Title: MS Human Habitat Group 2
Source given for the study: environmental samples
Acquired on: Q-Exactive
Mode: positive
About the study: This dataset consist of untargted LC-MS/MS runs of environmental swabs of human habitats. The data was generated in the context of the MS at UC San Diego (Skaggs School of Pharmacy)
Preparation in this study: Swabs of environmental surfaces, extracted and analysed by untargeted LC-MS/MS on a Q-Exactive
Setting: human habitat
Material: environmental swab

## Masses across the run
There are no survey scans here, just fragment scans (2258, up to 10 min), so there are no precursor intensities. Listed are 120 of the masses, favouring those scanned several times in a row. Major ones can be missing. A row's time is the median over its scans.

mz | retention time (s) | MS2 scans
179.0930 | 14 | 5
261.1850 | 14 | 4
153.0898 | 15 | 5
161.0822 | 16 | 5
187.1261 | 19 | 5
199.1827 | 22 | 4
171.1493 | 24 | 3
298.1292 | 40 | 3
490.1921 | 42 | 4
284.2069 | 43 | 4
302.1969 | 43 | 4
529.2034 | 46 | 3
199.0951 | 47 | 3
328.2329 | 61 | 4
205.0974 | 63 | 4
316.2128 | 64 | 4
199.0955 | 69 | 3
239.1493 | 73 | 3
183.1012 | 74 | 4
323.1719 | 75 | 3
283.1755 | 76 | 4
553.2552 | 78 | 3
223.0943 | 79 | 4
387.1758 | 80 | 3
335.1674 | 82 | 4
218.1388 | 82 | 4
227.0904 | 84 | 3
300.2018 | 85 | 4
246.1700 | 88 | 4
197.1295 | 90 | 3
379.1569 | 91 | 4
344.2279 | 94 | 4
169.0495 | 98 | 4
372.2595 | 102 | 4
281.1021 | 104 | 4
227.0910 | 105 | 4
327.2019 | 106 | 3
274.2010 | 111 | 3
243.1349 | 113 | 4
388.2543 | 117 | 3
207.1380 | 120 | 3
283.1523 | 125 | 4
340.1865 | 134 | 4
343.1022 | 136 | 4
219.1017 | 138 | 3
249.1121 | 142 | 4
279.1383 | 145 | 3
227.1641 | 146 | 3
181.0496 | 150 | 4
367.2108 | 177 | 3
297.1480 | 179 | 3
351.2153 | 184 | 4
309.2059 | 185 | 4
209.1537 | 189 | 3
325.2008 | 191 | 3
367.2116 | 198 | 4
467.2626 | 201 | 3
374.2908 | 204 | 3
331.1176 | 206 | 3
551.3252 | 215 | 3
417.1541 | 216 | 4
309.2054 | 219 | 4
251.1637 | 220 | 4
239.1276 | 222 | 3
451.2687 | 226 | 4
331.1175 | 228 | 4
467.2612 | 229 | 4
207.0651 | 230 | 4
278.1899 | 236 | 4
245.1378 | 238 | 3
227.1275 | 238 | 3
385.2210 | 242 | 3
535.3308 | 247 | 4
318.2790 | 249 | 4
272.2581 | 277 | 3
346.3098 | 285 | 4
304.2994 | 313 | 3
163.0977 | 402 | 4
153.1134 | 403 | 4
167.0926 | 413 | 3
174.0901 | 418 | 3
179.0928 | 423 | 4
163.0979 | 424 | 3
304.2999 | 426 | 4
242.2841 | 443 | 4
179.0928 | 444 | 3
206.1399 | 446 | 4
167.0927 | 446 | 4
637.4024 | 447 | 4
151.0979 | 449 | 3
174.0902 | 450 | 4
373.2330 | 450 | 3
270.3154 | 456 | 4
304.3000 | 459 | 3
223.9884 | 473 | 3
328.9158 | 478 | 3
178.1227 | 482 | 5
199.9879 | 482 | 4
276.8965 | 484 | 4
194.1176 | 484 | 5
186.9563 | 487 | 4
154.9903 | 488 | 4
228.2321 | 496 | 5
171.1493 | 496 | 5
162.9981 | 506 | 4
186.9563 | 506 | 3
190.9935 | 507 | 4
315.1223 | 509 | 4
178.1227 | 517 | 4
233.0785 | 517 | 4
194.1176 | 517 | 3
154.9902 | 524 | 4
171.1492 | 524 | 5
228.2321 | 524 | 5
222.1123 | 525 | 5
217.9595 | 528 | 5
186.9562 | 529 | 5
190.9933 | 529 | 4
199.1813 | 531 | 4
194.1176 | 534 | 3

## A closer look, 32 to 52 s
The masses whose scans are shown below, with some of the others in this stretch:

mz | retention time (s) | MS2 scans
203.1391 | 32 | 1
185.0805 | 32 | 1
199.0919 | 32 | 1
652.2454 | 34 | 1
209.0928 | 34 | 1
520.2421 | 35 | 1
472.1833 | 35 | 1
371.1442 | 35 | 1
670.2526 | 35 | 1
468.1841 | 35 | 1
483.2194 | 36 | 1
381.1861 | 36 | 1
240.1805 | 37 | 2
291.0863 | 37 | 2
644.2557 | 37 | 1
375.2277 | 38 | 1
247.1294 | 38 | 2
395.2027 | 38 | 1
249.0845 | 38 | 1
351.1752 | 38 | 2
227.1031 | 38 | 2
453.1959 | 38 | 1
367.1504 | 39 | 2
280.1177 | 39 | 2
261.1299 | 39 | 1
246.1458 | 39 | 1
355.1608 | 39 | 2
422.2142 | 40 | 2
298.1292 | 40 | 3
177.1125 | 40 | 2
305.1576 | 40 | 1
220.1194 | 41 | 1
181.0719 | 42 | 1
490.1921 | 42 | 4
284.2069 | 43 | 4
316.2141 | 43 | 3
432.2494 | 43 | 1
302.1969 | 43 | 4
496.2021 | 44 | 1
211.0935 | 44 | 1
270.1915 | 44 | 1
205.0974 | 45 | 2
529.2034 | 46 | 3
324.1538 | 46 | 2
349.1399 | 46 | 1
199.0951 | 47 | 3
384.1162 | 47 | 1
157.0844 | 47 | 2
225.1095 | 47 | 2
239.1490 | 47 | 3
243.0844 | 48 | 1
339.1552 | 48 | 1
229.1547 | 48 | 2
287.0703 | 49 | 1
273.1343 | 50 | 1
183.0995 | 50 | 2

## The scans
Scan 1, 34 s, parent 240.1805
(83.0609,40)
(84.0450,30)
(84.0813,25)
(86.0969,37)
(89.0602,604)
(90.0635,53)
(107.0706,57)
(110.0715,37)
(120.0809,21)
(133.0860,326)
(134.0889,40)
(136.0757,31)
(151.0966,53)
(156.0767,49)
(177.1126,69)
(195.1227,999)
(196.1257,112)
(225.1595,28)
[M+NH4]+ of C10H22O5, probably 3,6,9,12-Tetraoxatetradecan-1-ol, CCOCCOCCOCCOCCO. Estimated probability 0.72.
Peak formulas, by exact mass:
- 195.1227: C8H19O5+ loss of C2H7N
- 177.1126: C8H17O4+
- 151.0966: C6H15O4+ loss of C4H11NO
- 107.0706: C4H11O3+
- 89.0602: C4H9O2+
Ranked candidates for C10H22O5 [M+NH4]+:
- 3,6,9,12-Tetraoxatetradecan-1-ol, CCOCCOCCOCCOCCO 72%
- not listed 28%

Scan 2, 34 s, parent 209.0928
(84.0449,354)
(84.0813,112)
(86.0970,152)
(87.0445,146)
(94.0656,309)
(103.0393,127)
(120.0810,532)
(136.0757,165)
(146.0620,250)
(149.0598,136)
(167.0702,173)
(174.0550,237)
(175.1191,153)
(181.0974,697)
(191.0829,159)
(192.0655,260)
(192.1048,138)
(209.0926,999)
Best ion formula, uncertain: C10H13N2O3+. A better scan would help confirm this. Estimated probability 0.76.
Peak formulas, by exact mass:
- 209.0926: precursor
- 192.0655: C10H10NO3+ loss of NH3
- 181.0974: C9H13N2O2+ loss of CO
- 174.0550: C10H8NO2+ loss of H2O + NH3
- 167.0702: C9H11O3+ loss of CH2N2
- 149.0598: C9H9O2+ loss of CH4N2O
- 136.0757: C8H10NO+ loss of C2H3NO2
- 120.0810: C8H10N+ loss of C2H3NO3
- 103.0393: C4H7O3+
- 94.0656: C6H8N+
- 87.0445: C4H7O2+
- 84.0813: C5H10N+
- 84.0449: C4H6NO+
Ranked candidates for C10H12N2O3 [M+H]+:
- Allobarbital, C=CCC1(CC=C)C(=O)NC(=O)NC1=O 41%
- not listed 59%

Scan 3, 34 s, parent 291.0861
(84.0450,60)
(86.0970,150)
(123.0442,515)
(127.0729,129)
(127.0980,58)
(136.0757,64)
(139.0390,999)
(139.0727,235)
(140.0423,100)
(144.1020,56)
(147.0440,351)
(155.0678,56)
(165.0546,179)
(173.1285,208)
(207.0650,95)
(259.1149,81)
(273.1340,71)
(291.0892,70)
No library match. Formula: undetermined. By mass alone: 123.0442 C7H7O2+, 86.0970 C5H12N+, 84.0450 C4H6NO+.

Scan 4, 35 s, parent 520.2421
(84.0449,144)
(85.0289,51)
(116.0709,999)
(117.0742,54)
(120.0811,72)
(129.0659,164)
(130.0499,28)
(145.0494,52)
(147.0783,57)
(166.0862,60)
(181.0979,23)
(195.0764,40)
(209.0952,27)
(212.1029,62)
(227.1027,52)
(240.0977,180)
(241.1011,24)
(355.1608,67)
C24H34N5O8+; most likely C24H33N5O8 as [M+H]+. No structure assigned. Estimated probability 0.74.
Peak formulas, by exact mass:
- 355.1608: C15H23N4O6+
- 240.0977: C10H14N3O4+
- 227.1027: C10H15N2O4+
- 212.1029: C9H14N3O3+
- 166.0862: C9H12NO2+
- 145.0494: C6H9O4+
- 129.0659: C5H9N2O2+
- 120.0811: C8H10N+
- 116.0709: C5H10NO2+
- 85.0289: C4H5O2+
- 84.0449: C4H6NO+

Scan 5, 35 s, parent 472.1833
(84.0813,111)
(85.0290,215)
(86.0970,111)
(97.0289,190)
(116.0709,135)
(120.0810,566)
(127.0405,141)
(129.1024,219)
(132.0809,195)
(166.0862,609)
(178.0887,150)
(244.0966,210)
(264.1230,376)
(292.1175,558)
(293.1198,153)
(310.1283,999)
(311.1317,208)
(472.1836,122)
Best ion formula, uncertain: C21H30NO11+. This ion alone may not settle the call. Estimated probability 0.56.
Peak formulas, by exact mass:
- 472.1836: precursor
- 310.1283: C15H20NO6+
- 292.1175: C15H18NO5+
- 264.1230: C14H18NO4+
- 244.0966: C14H14NO3+
- 166.0862: C9H12NO2+
- 132.0809: C9H10N+
- 120.0810: C8H10N+
- 116.0709: C5H10NO2+
- 97.0289: C5H5O2+
- 86.0970: C5H12N+
- 85.0290: C4H5O2+
- 84.0813: C5H10N+

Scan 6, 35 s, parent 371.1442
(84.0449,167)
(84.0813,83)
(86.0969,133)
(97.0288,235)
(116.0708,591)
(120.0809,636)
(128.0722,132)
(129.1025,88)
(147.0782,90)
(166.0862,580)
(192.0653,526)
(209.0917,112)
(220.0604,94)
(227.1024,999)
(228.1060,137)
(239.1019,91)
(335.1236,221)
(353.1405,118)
Best ion formula, uncertain: C16H23N2O8+. Estimated probability 0.50.
Peak formulas, by exact mass:
- 335.1236: C16H19N2O6+ loss of 2 H2O
- 239.1019: C11H15N2O4+
- 227.1024: C10H15N2O4+
- 220.0604: C11H10NO4+
- 209.0917: C10H13N2O3+
- 192.0653: C10H10NO3+
- 166.0862: C9H12NO2+
- 129.1025: C6H13N2O+
- 120.0809: C8H10N+
- 116.0708: C5H10NO2+
- 97.0288: C5H5O2+
- 86.0969: C5H12N+
- 84.0813: C5H10N+
- 84.0449: C4H6NO+

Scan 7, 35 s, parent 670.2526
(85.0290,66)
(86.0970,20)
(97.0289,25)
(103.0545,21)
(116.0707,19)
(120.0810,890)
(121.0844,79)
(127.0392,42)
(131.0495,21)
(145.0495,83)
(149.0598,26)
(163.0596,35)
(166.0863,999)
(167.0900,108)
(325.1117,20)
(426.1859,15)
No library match. Formula: undetermined. By mass alone: 120.0810 C8H10N+, 85.0290 C4H5O2+.

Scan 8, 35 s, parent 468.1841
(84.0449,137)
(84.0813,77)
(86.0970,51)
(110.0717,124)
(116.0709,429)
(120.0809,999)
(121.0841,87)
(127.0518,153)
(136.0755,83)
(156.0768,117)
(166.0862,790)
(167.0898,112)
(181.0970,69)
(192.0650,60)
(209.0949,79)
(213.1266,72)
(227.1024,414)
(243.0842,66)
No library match. Formula: undetermined. By mass alone: 156.0768 C6H10N3O2+, 120.0809 C8H10N+, 116.0709 C5H10NO2+, 86.0970 C5H12N+, 84.0813 C5H10N+, 84.0449 C4H6NO+.

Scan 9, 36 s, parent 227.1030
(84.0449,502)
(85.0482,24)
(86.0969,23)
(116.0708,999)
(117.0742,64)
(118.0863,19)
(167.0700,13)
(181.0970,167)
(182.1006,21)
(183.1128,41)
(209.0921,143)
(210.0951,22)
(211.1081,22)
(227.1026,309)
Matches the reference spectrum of PyroGlu-Pro. Formula C10H14N2O4, ion [M+H]+, structure O=C1CCC(C(=O)N2CCCC2C(=O)O)N1.
Peak formulas, by exact mass:
- 227.1026: precursor
- 209.0921: C10H13N2O3+ loss of H2O
- 183.1128: C9H15N2O2+ loss of CO2
- 181.0970: C9H13N2O2+ loss of CH2O2
- 167.0700: C9H11O3+ loss of CH4N2O
- 116.0708: C5H10NO2+
- 86.0969: C5H12N+
- 84.0449: C4H6NO+

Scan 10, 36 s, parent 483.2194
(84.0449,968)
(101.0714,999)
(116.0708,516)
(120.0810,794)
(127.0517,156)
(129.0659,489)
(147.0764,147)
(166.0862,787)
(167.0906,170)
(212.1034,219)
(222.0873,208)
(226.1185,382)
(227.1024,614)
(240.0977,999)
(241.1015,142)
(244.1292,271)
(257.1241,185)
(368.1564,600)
C20H31N6O8+; most likely C20H30N6O8 as [M+H]+. No structure assigned. Estimated probability 0.90.
Peak formulas, by exact mass:
- 368.1564: C15H22N5O6+
- 244.1292: C10H18N3O4+
- 240.0977: C10H14N3O4+
- 227.1024: C10H15N2O4+
- 226.1185: C10H16N3O3+
- 222.0873: C10H12N3O3+
- 212.1034: C9H14N3O3+
- 166.0862: C9H12NO2+
- 147.0764: C5H11N2O3+
- 129.0659: C5H9N2O2+
- 120.0810: C8H10N+
- 116.0708: C5H10NO2+
- 101.0714: C4H9N2O+
- 84.0449: C4H6NO+
Ranked candidates for C20H30N6O8 [M+H]+:
- NC(=O)CCC(NC(=O)C1CCC(=O)N1)C(=O)NC(CCC(N)=O)C(=O)N1CCCC1C(=O)O (in silico) 20%
- not listed 80%

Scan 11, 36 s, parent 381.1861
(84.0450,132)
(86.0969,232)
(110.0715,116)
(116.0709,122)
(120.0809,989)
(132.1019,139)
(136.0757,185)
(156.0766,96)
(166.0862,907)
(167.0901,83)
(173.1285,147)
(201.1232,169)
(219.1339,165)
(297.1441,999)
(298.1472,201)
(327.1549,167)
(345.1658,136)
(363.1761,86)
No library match. Formula: undetermined. Losses from the precursor: 2 H2O to 345.1658, 3 H2O to 327.1549, C6H10O5 to 219.1339, C6H12O6 to 201.1232. By mass alone: 156.0766 C6H10N3O2+, 120.0809 C8H10N+, 116.0709 C5H10NO2+, 86.0969 C5H12N+, 84.0450 C4H6NO+.

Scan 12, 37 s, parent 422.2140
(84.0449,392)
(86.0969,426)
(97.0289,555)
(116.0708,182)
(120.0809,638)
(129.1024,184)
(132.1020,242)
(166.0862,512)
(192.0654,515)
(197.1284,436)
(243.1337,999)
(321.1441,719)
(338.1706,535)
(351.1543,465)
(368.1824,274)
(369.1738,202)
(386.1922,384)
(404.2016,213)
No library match. Ranked ion formulas (unconfirmed): C17H32N3O9+, score 0.31. Losses from the precursor: 2 H2O to 386.1922, 3 H2O to 368.1824. By mass alone: 120.0809 C8H10N+, 116.0708 C5H10NO2+, 97.0289 C5H5O2+, 86.0969 C5H12N+, 84.0449 C4H6NO+.

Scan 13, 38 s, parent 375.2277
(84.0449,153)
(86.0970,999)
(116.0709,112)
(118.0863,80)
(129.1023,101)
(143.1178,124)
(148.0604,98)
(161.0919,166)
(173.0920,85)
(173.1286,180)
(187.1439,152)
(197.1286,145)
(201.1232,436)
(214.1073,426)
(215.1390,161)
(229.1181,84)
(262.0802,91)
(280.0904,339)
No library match. Ranked ion formulas (unconfirmed): C21H31N2O4+, score 0.35. By mass alone: 173.0920 C7H13N2O3+, 161.0919 C6H13N2O3+, 118.0863 C5H12NO2+, 116.0709 C5H10NO2+, 86.0970 C5H12N+, 84.0449 C4H6NO+.

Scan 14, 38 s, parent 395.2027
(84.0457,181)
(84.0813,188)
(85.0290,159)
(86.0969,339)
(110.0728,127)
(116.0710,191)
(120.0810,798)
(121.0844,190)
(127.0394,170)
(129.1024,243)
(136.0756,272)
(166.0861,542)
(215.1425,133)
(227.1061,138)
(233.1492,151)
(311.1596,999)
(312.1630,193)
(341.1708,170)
Best ion formula, uncertain: C16H31N2O9+. Estimated probability 0.74.
Peak formulas, by exact mass:
- 341.1708: C16H25N2O6+ loss of 3 H2O
- 311.1596: C15H23N2O5+
- 233.1492: C10H21N2O4+
- 215.1425: C15H19O+
- 166.0861: C9H12NO2+
- 136.0756: C8H10NO+
- 129.1024: C6H13N2O+
- 127.0394: C6H7O3+
- 120.0810: C8H10N+
- 116.0710: C5H10NO2+
- 86.0969: C5H12N+
- 85.0290: C4H5O2+
- 84.0813: C5H10N+

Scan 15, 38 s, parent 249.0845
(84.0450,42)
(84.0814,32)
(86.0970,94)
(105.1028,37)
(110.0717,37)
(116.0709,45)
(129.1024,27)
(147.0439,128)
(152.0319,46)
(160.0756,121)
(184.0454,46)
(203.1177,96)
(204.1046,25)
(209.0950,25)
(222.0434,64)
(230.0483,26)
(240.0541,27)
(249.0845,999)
Appears at about the same time as scan 9, and together they fit one molecule, C10H14N2O4, as [M+H]+ there and [M+Na]+ here. That would make the ion C10H14N2NaO4+.

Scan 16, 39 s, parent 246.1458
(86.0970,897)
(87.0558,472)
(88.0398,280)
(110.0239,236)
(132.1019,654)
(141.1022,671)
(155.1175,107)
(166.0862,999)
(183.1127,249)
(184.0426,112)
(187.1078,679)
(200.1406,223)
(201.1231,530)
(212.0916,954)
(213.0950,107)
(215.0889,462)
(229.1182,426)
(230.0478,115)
[M+H]+ of C10H19N3O4; a weak lead is Asn-Leu, CC(C)CC(NC(=O)C(N)CC(N)=O)C(=O)O or something close to it. Estimated probability 0.52.
Peak formulas, by exact mass:
- 229.1182: C10H17N2O4+ loss of NH3
- 201.1231: C9H17N2O3+ loss of CH3NO
- 200.1406: C9H18N3O2+ loss of CH2O2
- 187.1078: C8H15N2O3+ loss of C2H5NO
- 183.1127: C9H15N2O2+ loss of CH5NO2
- 166.0862: C9H12NO2+
- 155.1175: C8H15N2O+ loss of C2H5NO3
- 141.1022: C7H13N2O+
- 132.1019: C6H14NO2+
- 110.0239: C5H4NO2+
- 88.0398: C3H6NO2+
- 87.0558: C3H7N2O+
- 86.0970: C5H12N+
Ranked candidates for C10H19N3O4 [M+H]+:
- Asn-Leu, CC(C)CC(NC(=O)C(N)CC(N)=O)C(=O)O 40%
- Asparaginyl-Isoleucine, CCC(C)C(NC(=O)C(N)CC(N)=O)C(=O)O 5%
- not listed 55%

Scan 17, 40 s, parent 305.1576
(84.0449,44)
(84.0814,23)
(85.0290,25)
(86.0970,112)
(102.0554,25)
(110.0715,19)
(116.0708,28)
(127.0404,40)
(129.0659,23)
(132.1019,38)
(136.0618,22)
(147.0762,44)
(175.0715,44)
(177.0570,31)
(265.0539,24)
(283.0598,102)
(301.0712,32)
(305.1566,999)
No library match. Formula: undetermined. By mass alone: 147.0762 C5H11N2O3+, 129.0659 C5H9N2O2+, 116.0708 C5H10NO2+, 102.0554 C4H8NO2+, 86.0970 C5H12N+, 85.0290 C4H5O2+, 84.0814 C5H10N+, 84.0449 C4H6NO+.

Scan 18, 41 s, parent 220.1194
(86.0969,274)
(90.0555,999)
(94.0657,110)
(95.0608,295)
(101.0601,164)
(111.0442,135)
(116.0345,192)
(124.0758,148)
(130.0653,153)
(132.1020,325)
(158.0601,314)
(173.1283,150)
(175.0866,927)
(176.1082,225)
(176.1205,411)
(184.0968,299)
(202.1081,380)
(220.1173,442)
[M+H]+ of C9H17NO5, probably pantothenic acid, CC(C)(CO)C(O)C(=O)NCCC(=O)O. Estimated probability 0.87.
Peak formulas, by exact mass:
- 220.1173: precursor
- 202.1081: C9H16NO4+ loss of H2O
- 184.0968: C9H14NO3+ loss of 2 H2O
- 132.1020: C6H14NO2+ loss of C3H4O3
- 130.0653: C9H8N+
- 124.0758: C7H10NO+
- 116.0345: C4H6NO3+
- 111.0442: C6H7O2+
- 101.0601: C5H9O2+
- 94.0657: C6H8N+
- 90.0555: C3H8NO2+
- 86.0969: C5H12N+
Ranked candidates for C9H17NO5 [M+H]+:
- pantothenic acid, CC(C)(CO)C(O)C(=O)NCCC(=O)O 87%
- not listed 13%

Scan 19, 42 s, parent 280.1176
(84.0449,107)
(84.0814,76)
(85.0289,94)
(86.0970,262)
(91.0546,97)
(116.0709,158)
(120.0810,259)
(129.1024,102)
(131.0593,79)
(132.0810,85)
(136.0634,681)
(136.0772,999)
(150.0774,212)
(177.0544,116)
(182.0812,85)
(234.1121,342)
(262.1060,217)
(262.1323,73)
Best ion formula, uncertain: C14H18NO5+.

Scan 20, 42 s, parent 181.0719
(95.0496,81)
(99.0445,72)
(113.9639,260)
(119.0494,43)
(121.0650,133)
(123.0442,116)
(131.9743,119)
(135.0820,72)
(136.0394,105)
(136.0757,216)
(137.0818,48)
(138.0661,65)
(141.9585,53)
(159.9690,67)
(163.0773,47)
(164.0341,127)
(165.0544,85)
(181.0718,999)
Best ion formula, uncertain: C7H9N4O2+.

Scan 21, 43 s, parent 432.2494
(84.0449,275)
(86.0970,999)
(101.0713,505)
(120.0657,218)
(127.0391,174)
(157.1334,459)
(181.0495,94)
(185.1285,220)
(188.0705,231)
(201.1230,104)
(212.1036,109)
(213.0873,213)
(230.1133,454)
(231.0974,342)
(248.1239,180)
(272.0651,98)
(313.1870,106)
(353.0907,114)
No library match. Ranked ion formulas (unconfirmed): C23H34N3O5+, score 0.55. If right, neutral C23H33N3O5, [M+H]+. If C23H34N3O5+: fragments: 248.1239 C9H18N3O5+, 231.0974 C9H15N2O5+, 230.1133 C9H16N3O4+, 213.0873 C9H13N2O4+, 212.1036 C9H14N3O3+, 201.1230 C9H17N2O3+, 188.0705 C11H10NO2+, 185.1285 C9H17N2O2+, 181.0495 C9H9O4+, 157.1334 C8H17N2O+, 127.0391 C6H7O3+, 120.0657 C4H10NO3+, 101.0713 C4H9N2O+, 86.0970 C5H12N+, 84.0449 C4H6NO+.

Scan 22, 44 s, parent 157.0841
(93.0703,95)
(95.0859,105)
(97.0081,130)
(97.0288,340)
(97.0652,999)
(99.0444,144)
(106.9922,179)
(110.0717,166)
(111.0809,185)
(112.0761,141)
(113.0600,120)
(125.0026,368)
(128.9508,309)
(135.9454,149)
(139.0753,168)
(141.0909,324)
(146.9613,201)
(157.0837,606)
Best ion formula, uncertain: C6H14NaO3+. This spectrum alone may not be enough to confirm it. Some main peaks are unassigned, so the spectrum may be mixed.

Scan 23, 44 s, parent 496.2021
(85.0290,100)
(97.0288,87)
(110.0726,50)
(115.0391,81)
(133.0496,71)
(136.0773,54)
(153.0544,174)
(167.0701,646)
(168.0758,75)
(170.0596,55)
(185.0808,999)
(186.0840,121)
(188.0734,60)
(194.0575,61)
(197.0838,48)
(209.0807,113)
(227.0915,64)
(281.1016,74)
[M+NH4]+ of C20H30O13; probably COc1cc(OC2OC(COC3OCC(O)C(O)C3O)C(O)C(O)C2O)cc(OC)c1OC or a near isomer. Estimated probability 0.71.
Peak formulas, by exact mass:
- 227.0915: C11H15O5+
- 209.0807: C11H13O4+
- 185.0808: C9H13O4+
- 170.0596: C11H8NO+
- 167.0701: C9H11O3+
- 153.0544: C8H9O3+
- 133.0496: C5H9O4+
- 115.0391: C5H7O3+
- 97.0288: C5H5O2+
- 85.0290: C4H5O2+

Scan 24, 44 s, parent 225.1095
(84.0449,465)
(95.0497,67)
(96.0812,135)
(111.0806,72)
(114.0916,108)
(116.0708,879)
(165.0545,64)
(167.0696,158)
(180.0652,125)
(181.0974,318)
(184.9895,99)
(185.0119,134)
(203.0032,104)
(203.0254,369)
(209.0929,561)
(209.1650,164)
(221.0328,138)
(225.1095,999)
Best ion formula, uncertain: C10H18NaO4+. A better scan would help confirm this. Some main peaks are unassigned, so the spectrum may be mixed.

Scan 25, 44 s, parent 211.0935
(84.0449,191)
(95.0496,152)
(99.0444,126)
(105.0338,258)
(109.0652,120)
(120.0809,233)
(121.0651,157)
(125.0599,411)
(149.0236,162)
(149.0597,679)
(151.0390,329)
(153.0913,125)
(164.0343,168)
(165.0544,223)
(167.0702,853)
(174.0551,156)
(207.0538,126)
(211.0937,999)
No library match. Formula: undetermined. By mass alone: 99.0444 C5H7O2+.

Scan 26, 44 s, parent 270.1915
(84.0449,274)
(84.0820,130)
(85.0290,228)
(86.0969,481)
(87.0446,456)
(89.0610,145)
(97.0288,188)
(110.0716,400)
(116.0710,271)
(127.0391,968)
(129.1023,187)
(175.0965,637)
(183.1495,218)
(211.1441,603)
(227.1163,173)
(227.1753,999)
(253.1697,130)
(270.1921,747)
Best ion formula, uncertain: C11H28NO6+. A better scan would help confirm this.

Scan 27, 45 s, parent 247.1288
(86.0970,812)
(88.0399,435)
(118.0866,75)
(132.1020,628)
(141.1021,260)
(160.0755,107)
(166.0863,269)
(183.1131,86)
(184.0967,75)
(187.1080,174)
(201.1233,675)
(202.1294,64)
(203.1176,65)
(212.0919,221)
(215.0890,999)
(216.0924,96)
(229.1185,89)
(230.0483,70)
The ion is C10H19N2O5+. Estimated probability 1.00.
Peak formulas, by exact mass:
- 229.1185: C10H17N2O4+ loss of H2O
- 212.0919: C10H14NO4+ loss of H2O + NH3
- 201.1233: C9H17N2O3+ loss of CH2O2
- 187.1080: C8H15N2O3+ loss of C2H4O2
- 184.0967: C9H14NO3+ loss of CH5NO2
- 183.1131: C9H15N2O2+ loss of CH2O2 + H2O
- 166.0863: C9H12NO2+
- 141.1021: C7H13N2O+
- 132.1020: C6H14NO2+
- 118.0866: C5H12NO2+
- 88.0399: C3H6NO2+
- 86.0970: C5H12N+

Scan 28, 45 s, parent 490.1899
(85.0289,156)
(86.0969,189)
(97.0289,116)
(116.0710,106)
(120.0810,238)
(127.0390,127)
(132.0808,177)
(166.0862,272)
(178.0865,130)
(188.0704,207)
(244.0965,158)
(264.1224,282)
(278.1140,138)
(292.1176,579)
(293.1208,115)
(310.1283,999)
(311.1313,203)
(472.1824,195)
C21H32NO12+; most likely C21H31NO12 as [M+H]+. No structure assigned. Estimated probability 0.95.
Peak formulas, by exact mass:
- 472.1824: C21H30NO11+ loss of H2O
- 310.1283: C15H20NO6+
- 292.1176: C15H18NO5+
- 278.1140: C15H18O5+•
- 264.1224: C14H18NO4+
- 244.0965: C14H14NO3+
- 188.0704: C11H10NO2+
- 178.0865: C10H12NO2+
- 166.0862: C9H12NO2+
- 132.0808: C9H10N+
- 127.0390: C6H7O3+
- 120.0810: C8H10N+
- 116.0710: C5H10NO2+
- 97.0289: C5H5O2+
- 86.0969: C5H12N+
- 85.0289: C4H5O2+
Ranked candidates for C21H31NO12 [M+H]+:
- O=C(O)C(Cc1ccccc1)NCC1(O)OCC(O)C(OC2OC(CO)C(O)C(O)C2O)C1O 24%
- O=C(O)C(Cc1ccccc1)NCC1(O)OC(CO)C(OC2OC(CO)C(O)C(O)C2O)C1O (in silico) 6%
- not listed 70%

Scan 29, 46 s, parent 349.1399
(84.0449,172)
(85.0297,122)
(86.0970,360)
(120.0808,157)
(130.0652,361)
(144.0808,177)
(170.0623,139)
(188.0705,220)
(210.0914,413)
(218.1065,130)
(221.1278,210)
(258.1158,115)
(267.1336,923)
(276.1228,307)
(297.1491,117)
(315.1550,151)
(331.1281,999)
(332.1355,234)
C17H21N2O6+; most likely C17H20N2O6 as [M+H]+. No structure assigned. Estimated probability 0.76.
Peak formulas, by exact mass:
- 332.1355: C17H20N2O5+•
- 331.1281: C17H19N2O5+ loss of H2O
- 276.1228: C15H18NO4+ loss of C2H3NO2
- 267.1336: C13H19N2O4+ loss of C4H2O2
- 221.1278: C12H17N2O2+
- 210.0914: C14H12NO+
- 188.0705: C11H10NO2+
- 144.0808: C10H10N+
- 130.0652: C9H8N+
- 120.0808: C8H10N+
- 86.0970: C5H12N+
- 84.0449: C4H6NO+

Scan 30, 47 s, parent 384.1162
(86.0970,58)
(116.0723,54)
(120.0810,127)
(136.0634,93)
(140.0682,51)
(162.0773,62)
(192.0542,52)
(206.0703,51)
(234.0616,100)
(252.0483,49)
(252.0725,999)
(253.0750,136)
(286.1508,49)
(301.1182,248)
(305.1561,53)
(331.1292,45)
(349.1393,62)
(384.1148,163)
[M+H]+ of C14H17N5O8; best candidate, uncertain: S-N6-succinyladenosine, O=C(O)CC(Nc1ncnc2c1ncn2C1OC(CO)C(O)C1O)C(=O)O. Estimated probability 0.52.
Peak formulas, by exact mass:
- 384.1148: precursor
- 252.0725: C9H10N5O4+
- 162.0773: C7H8N5+
- 120.0810: C8H10N+
- 86.0970: C5H12N+
Ranked candidates for C14H17N5O8 [M+H]+:
- S-N6-succinyladenosine, O=C(O)CC(Nc1ncnc2c1ncn2C1OC(CO)C(O)C1O)C(=O)O 52%
- not listed 48%

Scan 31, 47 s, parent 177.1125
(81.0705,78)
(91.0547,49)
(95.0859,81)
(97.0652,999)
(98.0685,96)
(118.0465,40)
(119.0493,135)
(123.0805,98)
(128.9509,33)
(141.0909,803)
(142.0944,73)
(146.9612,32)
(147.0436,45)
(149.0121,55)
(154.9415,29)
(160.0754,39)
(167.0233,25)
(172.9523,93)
C8H17O4+; most likely C8H16O4 as [M+H]+. No structure assigned. Estimated probability 0.97.
Peak formulas, by exact mass:
- 141.0909: C8H13O2+ loss of 2 H2O
- 123.0805: C8H11O+ loss of 3 H2O
- 97.0652: C6H9O+
- 95.0859: C7H11+
- 91.0547: C7H7+
- 81.0705: C6H9+
Ranked candidates for C8H16O4 [M+H]+:
- CC(O)C1(O)CCC(O)OC1C (in silico) 18%
- 2,3-Dihydropyrenophorolic acid, CC(O)CCC(O)CCC(=O)O 4%
- not listed 78%

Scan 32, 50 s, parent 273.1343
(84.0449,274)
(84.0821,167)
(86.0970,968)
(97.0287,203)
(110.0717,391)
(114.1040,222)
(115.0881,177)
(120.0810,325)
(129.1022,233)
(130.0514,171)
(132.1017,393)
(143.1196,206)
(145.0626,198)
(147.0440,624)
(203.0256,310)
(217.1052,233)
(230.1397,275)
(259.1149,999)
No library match. Formula: undetermined. By mass alone: 120.0810 C8H10N+, 97.0287 C5H5O2+, 86.0970 C5H12N+, 84.0449 C4H6NO+.

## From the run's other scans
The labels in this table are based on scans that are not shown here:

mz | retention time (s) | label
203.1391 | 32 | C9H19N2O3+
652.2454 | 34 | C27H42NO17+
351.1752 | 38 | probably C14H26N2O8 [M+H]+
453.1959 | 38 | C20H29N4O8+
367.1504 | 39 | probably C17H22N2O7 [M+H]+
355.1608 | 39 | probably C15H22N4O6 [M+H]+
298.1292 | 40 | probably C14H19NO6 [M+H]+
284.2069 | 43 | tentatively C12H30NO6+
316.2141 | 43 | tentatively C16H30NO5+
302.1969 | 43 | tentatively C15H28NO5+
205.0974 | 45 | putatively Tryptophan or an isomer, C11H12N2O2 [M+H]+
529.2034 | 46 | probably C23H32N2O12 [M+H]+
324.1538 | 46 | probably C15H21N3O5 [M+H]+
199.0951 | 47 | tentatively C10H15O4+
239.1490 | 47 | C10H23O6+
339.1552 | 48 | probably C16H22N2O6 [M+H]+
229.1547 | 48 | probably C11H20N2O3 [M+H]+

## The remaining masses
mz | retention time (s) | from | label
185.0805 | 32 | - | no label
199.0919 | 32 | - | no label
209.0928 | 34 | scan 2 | tentatively C10H13N2O3+
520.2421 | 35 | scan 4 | probably C24H33N5O8 [M+H]+
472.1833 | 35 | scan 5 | tentatively C21H30NO11+
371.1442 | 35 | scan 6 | tentatively C16H23N2O8+
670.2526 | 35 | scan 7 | no label
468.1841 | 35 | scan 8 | no label
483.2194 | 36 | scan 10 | probably C20H30N6O8 [M+H]+
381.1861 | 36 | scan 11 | no label
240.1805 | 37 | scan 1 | likely 3,6,9,12-Tetraoxatetradecan-1-ol, C10H22O5 [M+NH4]+, usually a lab contaminant
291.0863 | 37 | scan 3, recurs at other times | no label (perhaps background, or a peak's tail)
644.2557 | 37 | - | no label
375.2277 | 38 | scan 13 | no label
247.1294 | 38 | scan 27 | C10H19N2O5+
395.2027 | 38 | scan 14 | tentatively C16H31N2O9+
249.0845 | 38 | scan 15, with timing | probably [M+Na]+ of the molecule that gives 227.1031 (putatively PyroGlu-Pro)
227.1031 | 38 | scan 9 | putatively PyroGlu-Pro, C10H14N2O4 [M+H]+
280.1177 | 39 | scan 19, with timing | probably [M+H-H2O]+ of the molecule that gives 298.1292 (C14H19NO6)
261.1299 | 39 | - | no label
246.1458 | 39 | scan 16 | tentatively Asn-Leu or an isomer, C10H19N3O4 [M+H]+
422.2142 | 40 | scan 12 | no label
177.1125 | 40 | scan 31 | probably C8H16O4 [M+H]+
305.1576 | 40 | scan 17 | no label
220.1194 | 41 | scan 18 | likely pantothenic acid, C9H17NO5 [M+H]+
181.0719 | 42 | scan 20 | tentatively C7H9N4O2+
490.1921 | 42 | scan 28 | probably C21H31NO12 [M+H]+
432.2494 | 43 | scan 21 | no label
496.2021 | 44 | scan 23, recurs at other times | likely COc1cc(OC2OC(COC3OCC(O)C(O)C3O)C(O)C(O)C2O)cc(OC)c1OC or an isomer, C20H30O13 [M+NH4]+ (perhaps background, or a peak's tail)
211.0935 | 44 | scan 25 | no label
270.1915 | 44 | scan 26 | tentatively C11H28NO6+
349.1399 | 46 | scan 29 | probably C17H20N2O6 [M+H]+
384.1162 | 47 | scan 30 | tentatively S-N6-succinyladenosine, C14H17N5O8 [M+H]+
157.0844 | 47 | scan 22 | tentatively C6H14NaO3+ (the spectrum may be mixed)
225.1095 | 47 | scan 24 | tentatively C10H18NaO4+ (the spectrum may be mixed)
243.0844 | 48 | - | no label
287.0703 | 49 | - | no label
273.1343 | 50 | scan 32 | no label
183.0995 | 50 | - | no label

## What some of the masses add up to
- At 38 s, 2 masses probably come from one molecule, putatively PyroGlu-Pro (C10H14N2O4): 227.1031 [M+H]+ and 249.0845 [M+Na]+.
- At 40 s, 2 masses probably come from one molecule, C14H19NO6: 298.1292 [M+H]+ and 280.1177 [M+H-H2O]+.